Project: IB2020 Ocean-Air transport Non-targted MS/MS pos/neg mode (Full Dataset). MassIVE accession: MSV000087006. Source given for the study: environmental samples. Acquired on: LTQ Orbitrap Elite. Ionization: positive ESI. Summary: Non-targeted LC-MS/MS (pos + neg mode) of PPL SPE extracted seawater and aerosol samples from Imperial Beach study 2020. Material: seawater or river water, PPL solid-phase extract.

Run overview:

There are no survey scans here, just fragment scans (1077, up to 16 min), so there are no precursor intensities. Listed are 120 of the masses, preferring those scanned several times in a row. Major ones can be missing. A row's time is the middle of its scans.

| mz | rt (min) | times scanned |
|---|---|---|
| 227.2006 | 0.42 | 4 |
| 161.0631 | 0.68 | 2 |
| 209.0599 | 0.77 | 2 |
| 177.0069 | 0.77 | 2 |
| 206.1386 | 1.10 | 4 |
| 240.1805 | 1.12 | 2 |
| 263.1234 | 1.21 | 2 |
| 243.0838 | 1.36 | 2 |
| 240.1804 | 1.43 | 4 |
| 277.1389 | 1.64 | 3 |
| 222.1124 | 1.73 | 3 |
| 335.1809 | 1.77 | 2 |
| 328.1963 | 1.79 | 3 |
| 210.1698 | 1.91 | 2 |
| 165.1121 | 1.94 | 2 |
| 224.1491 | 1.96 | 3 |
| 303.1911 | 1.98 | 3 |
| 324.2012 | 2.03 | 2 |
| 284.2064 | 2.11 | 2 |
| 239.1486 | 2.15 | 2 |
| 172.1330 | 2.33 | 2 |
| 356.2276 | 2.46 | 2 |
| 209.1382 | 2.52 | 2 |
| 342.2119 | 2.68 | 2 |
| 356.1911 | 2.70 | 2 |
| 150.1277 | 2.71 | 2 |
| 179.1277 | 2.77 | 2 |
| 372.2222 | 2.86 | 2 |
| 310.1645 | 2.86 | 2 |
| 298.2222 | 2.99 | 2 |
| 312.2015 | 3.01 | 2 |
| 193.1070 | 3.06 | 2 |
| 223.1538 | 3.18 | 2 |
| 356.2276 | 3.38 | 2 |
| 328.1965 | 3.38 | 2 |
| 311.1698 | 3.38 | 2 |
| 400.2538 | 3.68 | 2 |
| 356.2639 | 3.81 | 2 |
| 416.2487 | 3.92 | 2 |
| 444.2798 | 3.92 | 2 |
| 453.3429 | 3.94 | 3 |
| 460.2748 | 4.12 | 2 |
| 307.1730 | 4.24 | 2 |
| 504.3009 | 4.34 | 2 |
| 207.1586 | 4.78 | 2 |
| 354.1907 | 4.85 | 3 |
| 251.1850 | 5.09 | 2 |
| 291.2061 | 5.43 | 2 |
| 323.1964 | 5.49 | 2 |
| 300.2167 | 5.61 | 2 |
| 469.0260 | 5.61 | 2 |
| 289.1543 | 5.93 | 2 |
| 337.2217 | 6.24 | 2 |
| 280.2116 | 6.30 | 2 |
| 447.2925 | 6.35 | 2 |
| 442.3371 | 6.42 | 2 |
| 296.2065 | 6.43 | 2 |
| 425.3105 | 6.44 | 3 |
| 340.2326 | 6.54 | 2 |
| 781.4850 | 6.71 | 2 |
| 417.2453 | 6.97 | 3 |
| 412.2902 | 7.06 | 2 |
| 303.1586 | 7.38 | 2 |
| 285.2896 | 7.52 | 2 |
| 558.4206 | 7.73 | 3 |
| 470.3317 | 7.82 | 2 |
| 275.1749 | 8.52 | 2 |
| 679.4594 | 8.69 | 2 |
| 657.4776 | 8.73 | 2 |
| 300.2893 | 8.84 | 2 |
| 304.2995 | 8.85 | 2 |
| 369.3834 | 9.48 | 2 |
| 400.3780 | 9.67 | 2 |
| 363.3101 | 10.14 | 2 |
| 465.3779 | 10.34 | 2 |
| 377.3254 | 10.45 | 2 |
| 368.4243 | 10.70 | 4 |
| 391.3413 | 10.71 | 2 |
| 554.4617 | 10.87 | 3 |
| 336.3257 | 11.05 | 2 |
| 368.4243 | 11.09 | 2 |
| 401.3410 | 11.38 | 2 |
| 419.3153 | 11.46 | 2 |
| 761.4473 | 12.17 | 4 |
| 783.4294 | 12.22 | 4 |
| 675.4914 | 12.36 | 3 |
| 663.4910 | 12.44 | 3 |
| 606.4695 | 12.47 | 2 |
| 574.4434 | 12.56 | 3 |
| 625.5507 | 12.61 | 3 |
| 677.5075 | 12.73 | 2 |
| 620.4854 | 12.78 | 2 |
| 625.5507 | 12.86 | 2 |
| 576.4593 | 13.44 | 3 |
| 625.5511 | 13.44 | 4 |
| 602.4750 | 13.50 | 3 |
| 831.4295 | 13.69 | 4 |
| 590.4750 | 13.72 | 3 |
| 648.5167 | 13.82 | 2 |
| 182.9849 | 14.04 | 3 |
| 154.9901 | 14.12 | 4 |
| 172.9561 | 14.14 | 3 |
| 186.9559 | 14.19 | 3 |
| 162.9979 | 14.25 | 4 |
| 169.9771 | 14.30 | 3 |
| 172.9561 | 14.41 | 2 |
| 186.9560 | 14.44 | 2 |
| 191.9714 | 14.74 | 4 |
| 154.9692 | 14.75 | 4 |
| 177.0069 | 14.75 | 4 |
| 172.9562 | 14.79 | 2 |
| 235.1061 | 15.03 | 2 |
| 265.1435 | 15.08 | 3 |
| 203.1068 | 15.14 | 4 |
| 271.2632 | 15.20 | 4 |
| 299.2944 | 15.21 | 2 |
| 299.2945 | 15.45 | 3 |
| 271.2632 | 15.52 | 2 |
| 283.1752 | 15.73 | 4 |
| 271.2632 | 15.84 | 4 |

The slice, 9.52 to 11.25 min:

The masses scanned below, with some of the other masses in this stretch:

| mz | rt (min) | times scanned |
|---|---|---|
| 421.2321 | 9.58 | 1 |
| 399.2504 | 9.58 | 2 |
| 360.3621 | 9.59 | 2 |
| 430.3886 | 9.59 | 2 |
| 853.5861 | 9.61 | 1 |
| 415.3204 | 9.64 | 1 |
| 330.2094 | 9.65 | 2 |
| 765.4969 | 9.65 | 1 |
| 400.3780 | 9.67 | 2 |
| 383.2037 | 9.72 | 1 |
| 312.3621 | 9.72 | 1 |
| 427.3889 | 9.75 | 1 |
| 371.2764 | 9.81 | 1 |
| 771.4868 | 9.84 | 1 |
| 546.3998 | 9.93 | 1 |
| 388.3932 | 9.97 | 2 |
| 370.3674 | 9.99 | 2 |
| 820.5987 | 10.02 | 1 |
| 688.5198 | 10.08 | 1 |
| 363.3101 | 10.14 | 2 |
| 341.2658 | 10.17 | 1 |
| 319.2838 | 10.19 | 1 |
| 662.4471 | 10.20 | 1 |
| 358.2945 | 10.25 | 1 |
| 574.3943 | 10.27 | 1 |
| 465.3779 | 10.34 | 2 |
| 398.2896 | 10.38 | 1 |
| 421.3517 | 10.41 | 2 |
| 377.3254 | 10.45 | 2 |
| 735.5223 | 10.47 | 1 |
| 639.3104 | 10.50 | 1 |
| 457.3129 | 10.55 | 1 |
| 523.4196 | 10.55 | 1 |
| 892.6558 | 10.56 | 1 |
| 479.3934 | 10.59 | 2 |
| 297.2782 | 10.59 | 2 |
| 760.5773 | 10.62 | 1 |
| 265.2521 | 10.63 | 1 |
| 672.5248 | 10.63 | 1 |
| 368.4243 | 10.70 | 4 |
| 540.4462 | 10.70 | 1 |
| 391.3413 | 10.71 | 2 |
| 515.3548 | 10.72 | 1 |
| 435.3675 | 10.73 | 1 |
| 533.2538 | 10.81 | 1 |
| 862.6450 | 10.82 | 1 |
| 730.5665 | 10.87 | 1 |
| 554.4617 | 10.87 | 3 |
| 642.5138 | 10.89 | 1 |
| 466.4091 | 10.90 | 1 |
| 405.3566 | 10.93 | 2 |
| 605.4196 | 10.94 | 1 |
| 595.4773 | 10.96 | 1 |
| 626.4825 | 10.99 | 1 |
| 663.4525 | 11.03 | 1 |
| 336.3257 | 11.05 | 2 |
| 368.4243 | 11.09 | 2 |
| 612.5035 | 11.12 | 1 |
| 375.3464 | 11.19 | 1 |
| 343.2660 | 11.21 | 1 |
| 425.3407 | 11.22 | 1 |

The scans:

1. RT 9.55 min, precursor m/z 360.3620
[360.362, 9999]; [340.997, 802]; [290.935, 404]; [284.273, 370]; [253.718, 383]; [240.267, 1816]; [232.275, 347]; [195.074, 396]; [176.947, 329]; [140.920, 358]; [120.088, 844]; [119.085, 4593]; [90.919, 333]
The ion is C25H46N+.
Assigned peaks: 119.085 C9H11+; 240.267 C16H34N+; 360.362 precursor

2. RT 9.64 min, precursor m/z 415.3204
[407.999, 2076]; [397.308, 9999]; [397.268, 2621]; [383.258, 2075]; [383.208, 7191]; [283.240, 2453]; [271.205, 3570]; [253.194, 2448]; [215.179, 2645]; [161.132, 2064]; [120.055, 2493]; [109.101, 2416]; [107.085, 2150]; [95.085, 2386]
The ion is C27H43O3+.
Chance of each structure for C27H42O3 [M+H]+: 25-hydroxy-24-oxocalciol, C=C1CCC(O)CC1=CC=C1CCCC2(C)C1CCC2C(C)CCC(=O)C(C)(C)O (0.04); 16-Dehydroepicalcitriol, C=C1C(=CC=C2CCCC3(C)C(C(C)CCCC(C)(C)O)=CCC23)CC(O)CC1O (0.03); C=C1C(=CC=C2CCCC3(C)C2CCC3C(C)CCC2OC2(C)C)CC(O)CC1O (0.03); other (0.90)
Assigned peaks: 95.085 C7H11+; 107.085 C8H11+; 109.101 C8H13+; 161.132 C12H17+; 215.179 C16H23+; 253.194 C19H25+; 283.240 C21H31+; 397.308 C27H41O2+

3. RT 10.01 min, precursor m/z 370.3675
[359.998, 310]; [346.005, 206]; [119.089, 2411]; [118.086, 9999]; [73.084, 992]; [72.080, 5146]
The ion is C23H48NO2+.
Chance of each structure: 1-carboxyethyl-dimethyl-octadecylazanium, CCCCCCCCCCCCCCCCCC[N+](C)(C)C(C)C(=O)O as [M]+ (0.04); CCCCCCCCCCCCCCCCC(C)NC(C(=O)O)C(C)C as [M+H]+ (in silico) (0.03); octadecyl 2-amino-3-methylbutanoate, CCCCCCCCCCCCCCCCCCOC(=O)C(N)C(C)C as [M+H]+ (0.03); other (0.90)
Assigned peaks: 72.080 C4H10N+; 118.086 C5H12NO2+

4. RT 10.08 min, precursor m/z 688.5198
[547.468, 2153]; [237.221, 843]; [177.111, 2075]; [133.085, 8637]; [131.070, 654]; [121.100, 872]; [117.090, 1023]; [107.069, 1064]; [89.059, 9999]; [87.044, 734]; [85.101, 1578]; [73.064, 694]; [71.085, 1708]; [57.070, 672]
Ion C34H74NO12+, likely [M+NH4]+ of C34H70O12; structure open. Class: Organooxygen compounds.
Chance of each structure for C34H70O12 [M+NH4]+: CCCCCCCCCCCCOCCOCCOCCOCCOCCOCCOCCOCCOCCOCCOCCO (0.50); other (0.50)
Assigned peaks: 57.070 C4H9+; 71.085 C5H11+; 73.064 C4H9O+; 85.101 C6H13+; 87.044 C4H7O2+; 89.059 C4H9O2+; 107.069 C4H11O3+; 117.090 C6H13O2+; 121.100 C9H13+; 131.070 C6H11O3+; 133.085 C6H13O3+; 177.111 C8H17O4+; 237.221 C16H29O+

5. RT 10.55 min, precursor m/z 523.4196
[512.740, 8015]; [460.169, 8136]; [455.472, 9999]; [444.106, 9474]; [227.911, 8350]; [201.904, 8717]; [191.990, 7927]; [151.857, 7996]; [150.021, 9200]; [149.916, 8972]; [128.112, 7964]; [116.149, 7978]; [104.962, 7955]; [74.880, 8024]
Best ion formula, uncertain: C28H59O8+. This scan alone may not settle the call.

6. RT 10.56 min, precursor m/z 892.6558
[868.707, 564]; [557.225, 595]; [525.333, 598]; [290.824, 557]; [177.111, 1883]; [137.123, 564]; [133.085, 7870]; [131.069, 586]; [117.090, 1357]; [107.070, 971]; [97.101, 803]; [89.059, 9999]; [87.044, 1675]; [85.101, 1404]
Tentatively CCCCCCCCCCCCCCOCCOCCOCCOCCOCCOCCOCCOCCOCCOCCOCCOCCOCCOCCOCCO or a related isomer (C44H90O16, [M+NH4]+).
Chance of each structure for C44H90O16 [M+NH4]+: CCCCCCCCCCCCCCOCCOCCOCCOCCOCCOCCOCCOCCOCCOCCOCCOCCOCCOCCOCCO (0.33); other (0.67)
Assigned peaks: 85.101 C6H13+; 87.044 C4H7O2+; 89.059 C4H9O2+; 97.101 C7H13+; 107.070 C4H11O3+; 117.090 C6H13O2+; 131.069 C6H11O3+; 133.085 C6H13O3+; 177.111 C8H17O4+

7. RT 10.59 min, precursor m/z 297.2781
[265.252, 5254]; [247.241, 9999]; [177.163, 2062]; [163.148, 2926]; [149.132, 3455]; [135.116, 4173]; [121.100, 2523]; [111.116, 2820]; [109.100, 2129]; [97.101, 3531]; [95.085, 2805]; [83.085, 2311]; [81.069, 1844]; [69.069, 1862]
Ion C19H37O2+, likely [M+H]+ of C19H36O2; structure open. Class: Fatty Acyls.
Assigned peaks: 69.069 C5H9+; 81.069 C6H9+; 83.085 C6H11+; 95.085 C7H11+; 97.101 C7H13+; 109.100 C8H13+; 111.116 C8H15+; 121.100 C9H13+; 135.116 C10H15+; 149.132 C11H17+; 163.148 C12H19+; 247.241 C18H31+; 265.252 C18H33O+

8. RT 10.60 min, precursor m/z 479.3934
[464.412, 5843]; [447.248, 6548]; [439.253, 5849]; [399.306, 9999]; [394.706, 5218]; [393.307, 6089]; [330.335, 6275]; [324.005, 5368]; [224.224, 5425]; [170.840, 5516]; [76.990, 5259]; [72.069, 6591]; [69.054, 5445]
The ion is C26H55O7+. This scan alone may not settle the call.

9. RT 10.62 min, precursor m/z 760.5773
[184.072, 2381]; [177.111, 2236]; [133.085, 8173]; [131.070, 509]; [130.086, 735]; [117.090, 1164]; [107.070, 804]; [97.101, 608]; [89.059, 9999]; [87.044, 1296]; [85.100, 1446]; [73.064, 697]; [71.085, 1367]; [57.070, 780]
Tentatively CCCCCCCCCCCCCCOCCOCCOCCOCCOCCOCCOCCOCCOCCOCCOCCOCCO or a related isomer (C38H78O13, [M+NH4]+). Class: Organooxygen compounds.
Assigned peaks: 57.070 C4H9+; 71.085 C5H11+; 73.064 C4H9O+; 85.100 C6H13+; 87.044 C4H7O2+; 89.059 C4H9O2+; 97.101 C7H13+; 107.070 C4H11O3+; 117.090 C6H13O2+; 131.070 C6H11O3+; 133.085 C6H13O3+; 177.111 C8H17O4+

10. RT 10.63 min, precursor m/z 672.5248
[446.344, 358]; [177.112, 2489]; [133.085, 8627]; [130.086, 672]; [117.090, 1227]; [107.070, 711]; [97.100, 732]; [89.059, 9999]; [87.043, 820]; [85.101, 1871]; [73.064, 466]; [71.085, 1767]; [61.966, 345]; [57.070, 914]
Tentatively CCCCCCCCCCCCCCOCCOCCOCCOCCOCCOCCOCCOCCOCCOCCO or a related isomer (C34H70O11, [M+NH4]+).
Chance of each structure for C34H70O11 [M+NH4]+: CCCCCCCCCCCCCCOCCOCCOCCOCCOCCOCCOCCOCCOCCOCCO (0.44); other (0.56)
Assigned peaks: 57.070 C4H9+; 71.085 C5H11+; 73.064 C4H9O+; 85.101 C6H13+; 87.043 C4H7O2+; 89.059 C4H9O2+; 97.100 C7H13+; 107.070 C4H11O3+; 117.090 C6H13O2+; 133.085 C6H13O3+; 177.112 C8H17O4+

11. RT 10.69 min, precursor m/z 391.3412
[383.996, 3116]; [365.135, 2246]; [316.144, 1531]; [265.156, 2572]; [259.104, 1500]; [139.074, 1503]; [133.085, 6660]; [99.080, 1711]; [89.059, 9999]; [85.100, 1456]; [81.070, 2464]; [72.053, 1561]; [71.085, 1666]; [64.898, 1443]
Ion C22H47O5+, likely [M+H]+ of C22H46O5; structure open.
Chance of each structure for C22H46O5 [M+H]+: 2-[2-[2-(2-tetradecoxyethoxy)ethoxy]ethoxy]ethanol, CCCCCCCCCCCCCCOCCOCCOCCOCCO (0.46); other (0.54)
Assigned peaks: 71.085 C5H11+; 81.070 C6H9+; 85.100 C6H13+; 99.080 C6H11O+; 139.074 C8H11O2+

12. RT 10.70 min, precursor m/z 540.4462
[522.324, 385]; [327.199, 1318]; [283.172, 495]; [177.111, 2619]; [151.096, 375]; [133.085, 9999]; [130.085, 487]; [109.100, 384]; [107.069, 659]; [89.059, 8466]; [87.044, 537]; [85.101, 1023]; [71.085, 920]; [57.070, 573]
Tentatively CCCCCCCCCCCCCCOCCOCCOCCOCCOCCOCCOCCO or a related isomer (C28H58O8, [M+NH4]+).
Assigned peaks: 57.070 C4H9+; 71.085 C5H11+; 85.101 C6H13+; 87.044 C4H7O2+; 107.069 C4H11O3+; 327.199 C14H31O8+

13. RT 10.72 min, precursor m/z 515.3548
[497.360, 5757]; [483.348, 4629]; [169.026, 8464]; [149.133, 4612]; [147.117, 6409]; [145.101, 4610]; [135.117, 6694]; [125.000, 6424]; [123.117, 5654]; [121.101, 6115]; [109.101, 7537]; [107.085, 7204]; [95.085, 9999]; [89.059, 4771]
Best ion formula, uncertain: C26H52NaO8+. This ion alone may not settle the call.
Assigned peaks: 89.059 C4H9O2+; 95.085 C7H11+; 107.085 C8H11+; 109.101 C8H13+; 121.101 C9H13+; 123.117 C9H15+; 135.117 C10H15+; 145.101 C11H13+

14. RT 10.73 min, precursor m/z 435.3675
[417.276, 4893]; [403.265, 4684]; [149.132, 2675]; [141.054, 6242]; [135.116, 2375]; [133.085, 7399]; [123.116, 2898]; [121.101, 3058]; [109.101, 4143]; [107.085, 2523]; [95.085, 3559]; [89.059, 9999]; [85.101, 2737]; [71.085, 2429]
Ion C24H51O6+, likely [M+H]+ of C24H50O6; structure open. This scan alone may not settle the call.
Chance of each structure for C24H50O6 [M+H]+: CCCCCCCCCCCCCCOCCOCCOCCOCCOCCO (0.48); other (0.52)
Assigned peaks: 71.085 C5H11+; 85.101 C6H13+; 95.085 C7H11+; 107.085 C8H11+; 109.101 C8H13+; 121.101 C9H13+; 123.116 C9H15+; 135.116 C10H15+; 141.054 C7H9O3+; 149.132 C11H17+

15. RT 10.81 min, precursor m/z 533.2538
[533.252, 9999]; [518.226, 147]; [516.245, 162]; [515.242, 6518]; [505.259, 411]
Ion C33H33N4O3+, likely [M+H]+ of C33H32N4O3; structure open.
Assigned peaks: 505.259 C32H33N4O2+; 515.242 C33H31N4O2+; 533.252 precursor

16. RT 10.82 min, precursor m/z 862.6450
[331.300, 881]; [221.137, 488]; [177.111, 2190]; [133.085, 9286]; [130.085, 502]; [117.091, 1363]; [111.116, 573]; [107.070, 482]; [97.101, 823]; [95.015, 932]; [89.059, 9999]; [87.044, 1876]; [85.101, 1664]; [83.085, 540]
Ion C43H92NO15+, likely [M+NH4]+ of C43H88O15; structure open. Class: Organooxygen compounds.
Assigned peaks: 83.085 C6H11+; 85.101 C6H13+; 87.044 C4H7O2+; 89.059 C4H9O2+; 97.101 C7H13+; 107.070 C4H11O3+; 111.116 C8H15+; 117.091 C6H13O2+; 133.085 C6H13O3+; 177.111 C8H17O4+; 221.137 C10H21O5+

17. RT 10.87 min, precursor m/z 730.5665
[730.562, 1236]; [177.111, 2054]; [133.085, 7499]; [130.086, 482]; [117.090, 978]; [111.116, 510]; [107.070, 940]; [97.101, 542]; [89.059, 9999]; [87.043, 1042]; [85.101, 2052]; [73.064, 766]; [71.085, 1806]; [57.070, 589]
Tentatively CCCCCCCCCCCCCCCOCCOCCOCCOCCOCCOCCOCCOCCOCCOCCOCCO or a related isomer (C37H76O12, [M+NH4]+). Class: Organooxygen compounds.
Assigned peaks: 57.070 C4H9+; 71.085 C5H11+; 73.064 C4H9O+; 85.101 C6H13+; 87.043 C4H7O2+; 89.059 C4H9O2+; 97.101 C7H13+; 107.070 C4H11O3+; 111.116 C8H15+; 117.090 C6H13O2+; 133.085 C6H13O3+; 177.111 C8H17O4+; 730.562 precursor

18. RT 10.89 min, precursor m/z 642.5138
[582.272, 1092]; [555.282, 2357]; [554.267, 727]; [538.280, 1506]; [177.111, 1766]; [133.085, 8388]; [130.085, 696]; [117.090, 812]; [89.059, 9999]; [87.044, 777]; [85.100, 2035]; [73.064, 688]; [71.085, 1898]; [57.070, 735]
Tentatively CCCCCCCCCCCCCCCOCCOCCOCCOCCOCCOCCOCCOCCOCCO or a related isomer (C33H68O10, [M+NH4]+).
Assigned peaks: 57.070 C4H9+; 71.085 C5H11+; 73.064 C4H9O+; 85.100 C6H13+; 87.044 C4H7O2+; 89.059 C4H9O2+; 117.090 C6H13O2+; 133.085 C6H13O3+; 177.111 C8H17O4+

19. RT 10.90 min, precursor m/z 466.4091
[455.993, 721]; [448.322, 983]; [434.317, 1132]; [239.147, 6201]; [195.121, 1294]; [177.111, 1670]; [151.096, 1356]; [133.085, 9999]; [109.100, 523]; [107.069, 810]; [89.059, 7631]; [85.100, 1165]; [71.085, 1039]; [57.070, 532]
Ion C25H56NO6+, likely [M+NH4]+ of C25H52O6; structure open. Class: Organooxygen compounds.
Chance of each structure for C25H52O6 [M+NH4]+: CCCCCCCCCCCCCCCOCCOCCOCCOCCOCCO (0.53); other (0.47)
Assigned peaks: 57.070 C4H9+; 71.085 C5H11+; 85.100 C6H13+; 107.069 C4H11O3+; 109.100 C8H13+; 151.096 C6H15O4+; 195.121 C8H19O5+; 239.147 C10H23O6+

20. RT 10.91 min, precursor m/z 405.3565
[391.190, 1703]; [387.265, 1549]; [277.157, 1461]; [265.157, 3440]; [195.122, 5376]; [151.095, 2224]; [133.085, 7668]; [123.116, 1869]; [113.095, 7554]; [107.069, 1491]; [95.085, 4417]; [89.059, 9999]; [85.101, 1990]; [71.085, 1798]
Tentatively 2-[2-[2-(2-pentadecoxyethoxy)ethoxy]ethoxy]ethanol, CCCCCCCCCCCCCCCOCCOCCOCCOCCO or a related isomer (C23H48O5, [M+H]+). This scan alone may not settle the call.
Assigned peaks: 71.085 C5H11+; 85.101 C6H13+; 95.085 C7H11+; 107.069 C4H11O3+; 113.095 C7H13O+; 123.116 C9H15+; 151.095 C6H15O4+; 195.122 C8H19O5+

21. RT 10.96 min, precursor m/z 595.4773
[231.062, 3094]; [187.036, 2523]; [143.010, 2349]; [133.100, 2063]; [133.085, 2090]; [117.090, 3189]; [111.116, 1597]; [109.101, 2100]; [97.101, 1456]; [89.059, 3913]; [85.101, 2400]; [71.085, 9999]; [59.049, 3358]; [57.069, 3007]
Ion C32H67O9+, likely [M+H]+ of C32H66O9; structure open.
Assigned peaks: 57.069 C4H9+; 59.049 C3H7O+; 71.085 C5H11+; 85.101 C6H13+; 97.101 C7H13+; 109.101 C8H13+; 111.116 C8H15+; 117.090 C6H13O2+; 133.100 C10H13+

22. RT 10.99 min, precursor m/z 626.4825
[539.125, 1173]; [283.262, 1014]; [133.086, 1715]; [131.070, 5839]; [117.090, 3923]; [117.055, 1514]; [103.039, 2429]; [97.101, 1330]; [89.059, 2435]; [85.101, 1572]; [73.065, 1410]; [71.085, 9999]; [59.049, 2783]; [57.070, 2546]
Ion C32H68NO10+, likely [M+NH4]+ of C32H64O10; structure open.
Assigned peaks: 57.070 C4H9+; 59.049 C3H7O+; 71.085 C5H11+; 73.065 C4H9O+; 85.101 C6H13+; 89.059 C4H9O2+; 97.101 C7H13+; 103.039 C4H7O3+; 117.055 C5H9O3+; 117.090 C6H13O2+; 131.070 C6H11O3+; 133.086 C6H13O3+; 283.262 C18H35O2+

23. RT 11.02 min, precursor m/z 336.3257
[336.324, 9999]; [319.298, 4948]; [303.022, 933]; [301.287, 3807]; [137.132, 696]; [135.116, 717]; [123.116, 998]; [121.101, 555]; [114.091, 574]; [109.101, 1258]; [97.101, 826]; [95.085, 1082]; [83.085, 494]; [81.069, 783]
The ion is C22H42NO+.
Assigned peaks: 81.069 C6H9+; 83.085 C6H11+; 95.085 C7H11+; 97.101 C7H13+; 109.101 C8H13+; 114.091 C6H12NO+; 121.101 C9H13+; 123.116 C9H15+; 135.116 C10H15+; 137.132 C10H17+; 301.287 C22H37+; 319.298 C22H39O+; 336.324 precursor

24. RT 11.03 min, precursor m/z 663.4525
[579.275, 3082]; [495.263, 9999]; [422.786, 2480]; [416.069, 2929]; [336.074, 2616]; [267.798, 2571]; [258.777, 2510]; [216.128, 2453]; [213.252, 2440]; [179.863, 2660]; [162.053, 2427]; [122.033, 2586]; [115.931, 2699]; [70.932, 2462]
The ion is C42H64O4P+. This scan alone may not settle the call.

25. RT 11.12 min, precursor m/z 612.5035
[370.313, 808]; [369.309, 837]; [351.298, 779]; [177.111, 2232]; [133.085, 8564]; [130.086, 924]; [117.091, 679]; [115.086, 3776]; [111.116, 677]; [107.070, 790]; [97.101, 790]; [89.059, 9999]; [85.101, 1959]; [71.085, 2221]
Tentatively CCCCCCCCCCCCCCCCOCCOCCOCCOCCOCCOCCOCCOCCO or a related isomer (C32H66O9, [M+NH4]+). Class: Organooxygen compounds.
Assigned peaks: 71.085 C5H11+; 85.101 C6H13+; 97.101 C7H13+; 107.070 C4H11O3+; 111.116 C8H15+

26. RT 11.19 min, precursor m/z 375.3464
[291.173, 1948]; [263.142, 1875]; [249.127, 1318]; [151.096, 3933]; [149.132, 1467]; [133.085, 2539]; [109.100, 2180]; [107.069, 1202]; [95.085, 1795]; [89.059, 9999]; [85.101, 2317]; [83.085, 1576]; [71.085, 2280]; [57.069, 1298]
Tentatively 2-[2-(2-hexadecoxyethoxy)ethoxy]ethanol, CCCCCCCCCCCCCCCCOCCOCCOCCO or a related isomer (C22H46O4, [M+H]+).
Assigned peaks: 57.069 C4H9+; 71.085 C5H11+; 83.085 C6H11+; 85.101 C6H13+; 95.085 C7H11+; 107.069 C4H11O3+; 109.100 C8H13+; 149.132 C11H17+; 151.096 C6H15O4+

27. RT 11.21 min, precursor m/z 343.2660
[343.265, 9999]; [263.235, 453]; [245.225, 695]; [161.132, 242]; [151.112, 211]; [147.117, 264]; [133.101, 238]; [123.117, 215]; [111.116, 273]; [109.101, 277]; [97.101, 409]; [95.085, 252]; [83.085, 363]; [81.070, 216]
By mass alone: 133.101 C10H13+, 123.117 C9H15+, 111.116 C8H15+, 109.101 C8H13+, 97.101 C7H13+, 95.085 C7H11+, 83.085 C6H11+, 81.070 C6H9+.

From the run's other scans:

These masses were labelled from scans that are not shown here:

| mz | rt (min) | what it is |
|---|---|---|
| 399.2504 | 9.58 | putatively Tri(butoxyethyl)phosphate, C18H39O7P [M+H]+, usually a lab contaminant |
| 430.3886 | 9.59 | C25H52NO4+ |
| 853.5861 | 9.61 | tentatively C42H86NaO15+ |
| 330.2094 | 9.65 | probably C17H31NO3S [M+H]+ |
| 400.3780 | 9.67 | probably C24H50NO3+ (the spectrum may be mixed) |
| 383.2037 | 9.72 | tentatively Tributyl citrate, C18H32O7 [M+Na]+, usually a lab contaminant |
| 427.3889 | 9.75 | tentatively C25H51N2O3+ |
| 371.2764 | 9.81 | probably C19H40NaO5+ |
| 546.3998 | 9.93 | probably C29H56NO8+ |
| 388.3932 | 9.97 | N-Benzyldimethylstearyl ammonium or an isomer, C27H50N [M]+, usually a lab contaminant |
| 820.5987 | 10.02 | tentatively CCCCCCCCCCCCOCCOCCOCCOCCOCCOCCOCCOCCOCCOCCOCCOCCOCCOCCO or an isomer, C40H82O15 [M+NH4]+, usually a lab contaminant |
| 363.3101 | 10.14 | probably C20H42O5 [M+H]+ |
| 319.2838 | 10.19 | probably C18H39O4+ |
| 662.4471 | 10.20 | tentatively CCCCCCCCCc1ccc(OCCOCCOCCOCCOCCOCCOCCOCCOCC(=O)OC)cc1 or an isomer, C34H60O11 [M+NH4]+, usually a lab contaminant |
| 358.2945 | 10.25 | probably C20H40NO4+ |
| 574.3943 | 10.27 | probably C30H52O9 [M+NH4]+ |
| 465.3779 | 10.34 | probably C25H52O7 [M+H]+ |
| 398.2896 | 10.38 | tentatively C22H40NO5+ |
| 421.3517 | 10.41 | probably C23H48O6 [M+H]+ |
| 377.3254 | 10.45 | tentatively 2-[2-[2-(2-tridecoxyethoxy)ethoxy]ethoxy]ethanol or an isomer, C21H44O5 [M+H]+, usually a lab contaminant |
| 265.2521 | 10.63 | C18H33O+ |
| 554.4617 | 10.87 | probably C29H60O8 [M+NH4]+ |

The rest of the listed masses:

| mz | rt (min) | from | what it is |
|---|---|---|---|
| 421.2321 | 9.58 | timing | probably [M+Na]+ of the molecule that gives 399.2504 (putatively Tri(butoxyethyl)phosphate), usually a lab contaminant |
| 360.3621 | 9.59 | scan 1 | C25H46N+ |
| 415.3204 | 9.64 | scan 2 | C27H43O3+ |
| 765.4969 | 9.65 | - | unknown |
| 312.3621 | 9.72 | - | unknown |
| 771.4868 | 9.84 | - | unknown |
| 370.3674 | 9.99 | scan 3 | C23H48NO2+ |
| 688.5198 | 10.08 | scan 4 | probably C34H70O12 [M+NH4]+ |
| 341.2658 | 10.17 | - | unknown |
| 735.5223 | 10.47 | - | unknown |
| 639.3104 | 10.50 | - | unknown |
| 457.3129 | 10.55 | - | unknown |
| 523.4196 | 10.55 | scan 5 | tentatively C28H59O8+ |
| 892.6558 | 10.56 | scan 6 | tentatively CCCCCCCCCCCCCCOCCOCCOCCOCCOCCOCCOCCOCCOCCOCCOCCOCCOCCOCCOCCO or an isomer, C44H90O16 [M+NH4]+, usually a lab contaminant |
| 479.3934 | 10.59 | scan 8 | probably C26H55O7+ |
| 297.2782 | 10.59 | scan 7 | probably C19H36O2 [M+H]+ |
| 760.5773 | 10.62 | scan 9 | tentatively CCCCCCCCCCCCCCOCCOCCOCCOCCOCCOCCOCCOCCOCCOCCOCCOCCO or an isomer, C38H78O13 [M+NH4]+, usually a lab contaminant |
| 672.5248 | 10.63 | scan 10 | tentatively CCCCCCCCCCCCCCOCCOCCOCCOCCOCCOCCOCCOCCOCCOCCO or an isomer, C34H70O11 [M+NH4]+, usually a lab contaminant |
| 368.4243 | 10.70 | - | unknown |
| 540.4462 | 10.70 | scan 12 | tentatively CCCCCCCCCCCCCCOCCOCCOCCOCCOCCOCCOCCO or an isomer, C28H58O8 [M+NH4]+, usually a lab contaminant |
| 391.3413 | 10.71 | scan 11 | probably C22H46O5 [M+H]+ |
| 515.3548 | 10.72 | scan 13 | tentatively C26H52NaO8+ |
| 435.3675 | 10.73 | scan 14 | probably C24H50O6 [M+H]+ |
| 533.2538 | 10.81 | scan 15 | probably C33H32N4O3 [M+H]+ |
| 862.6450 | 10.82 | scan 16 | probably C43H88O15 [M+NH4]+ |
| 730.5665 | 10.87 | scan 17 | tentatively CCCCCCCCCCCCCCCOCCOCCOCCOCCOCCOCCOCCOCCOCCOCCOCCO or an isomer, C37H76O12 [M+NH4]+, usually a lab contaminant |
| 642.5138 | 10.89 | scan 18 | tentatively CCCCCCCCCCCCCCCOCCOCCOCCOCCOCCOCCOCCOCCOCCO or an isomer, C33H68O10 [M+NH4]+, usually a lab contaminant |
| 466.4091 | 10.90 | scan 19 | probably C25H52O6 [M+NH4]+ |
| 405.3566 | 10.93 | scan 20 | tentatively 2-[2-[2-(2-pentadecoxyethoxy)ethoxy]ethoxy]ethanol or an isomer, C23H48O5 [M+H]+, usually a lab contaminant |
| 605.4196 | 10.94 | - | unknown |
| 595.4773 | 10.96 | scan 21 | probably C32H66O9 [M+H]+ |
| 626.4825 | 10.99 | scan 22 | probably C32H64O10 [M+NH4]+ |
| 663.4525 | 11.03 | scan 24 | probably C42H64O4P+ |
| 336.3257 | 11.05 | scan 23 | C22H42NO+ |
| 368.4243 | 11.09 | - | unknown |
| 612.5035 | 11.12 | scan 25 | tentatively CCCCCCCCCCCCCCCCOCCOCCOCCOCCOCCOCCOCCOCCO or an isomer, C32H66O9 [M+NH4]+, usually a lab contaminant |
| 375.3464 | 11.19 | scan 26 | tentatively 2-[2-(2-hexadecoxyethoxy)ethoxy]ethanol or an isomer, C22H46O4 [M+H]+, usually a lab contaminant |
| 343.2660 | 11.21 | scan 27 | unknown |
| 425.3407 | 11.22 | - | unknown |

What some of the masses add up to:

- At 9.58 min, 2 masses probably come from one molecule, putatively Tri(butoxyethyl)phosphate (C18H39O7P), usually a lab contaminant: 399.2504 [M+H]+ and 421.2321 [M+Na]+.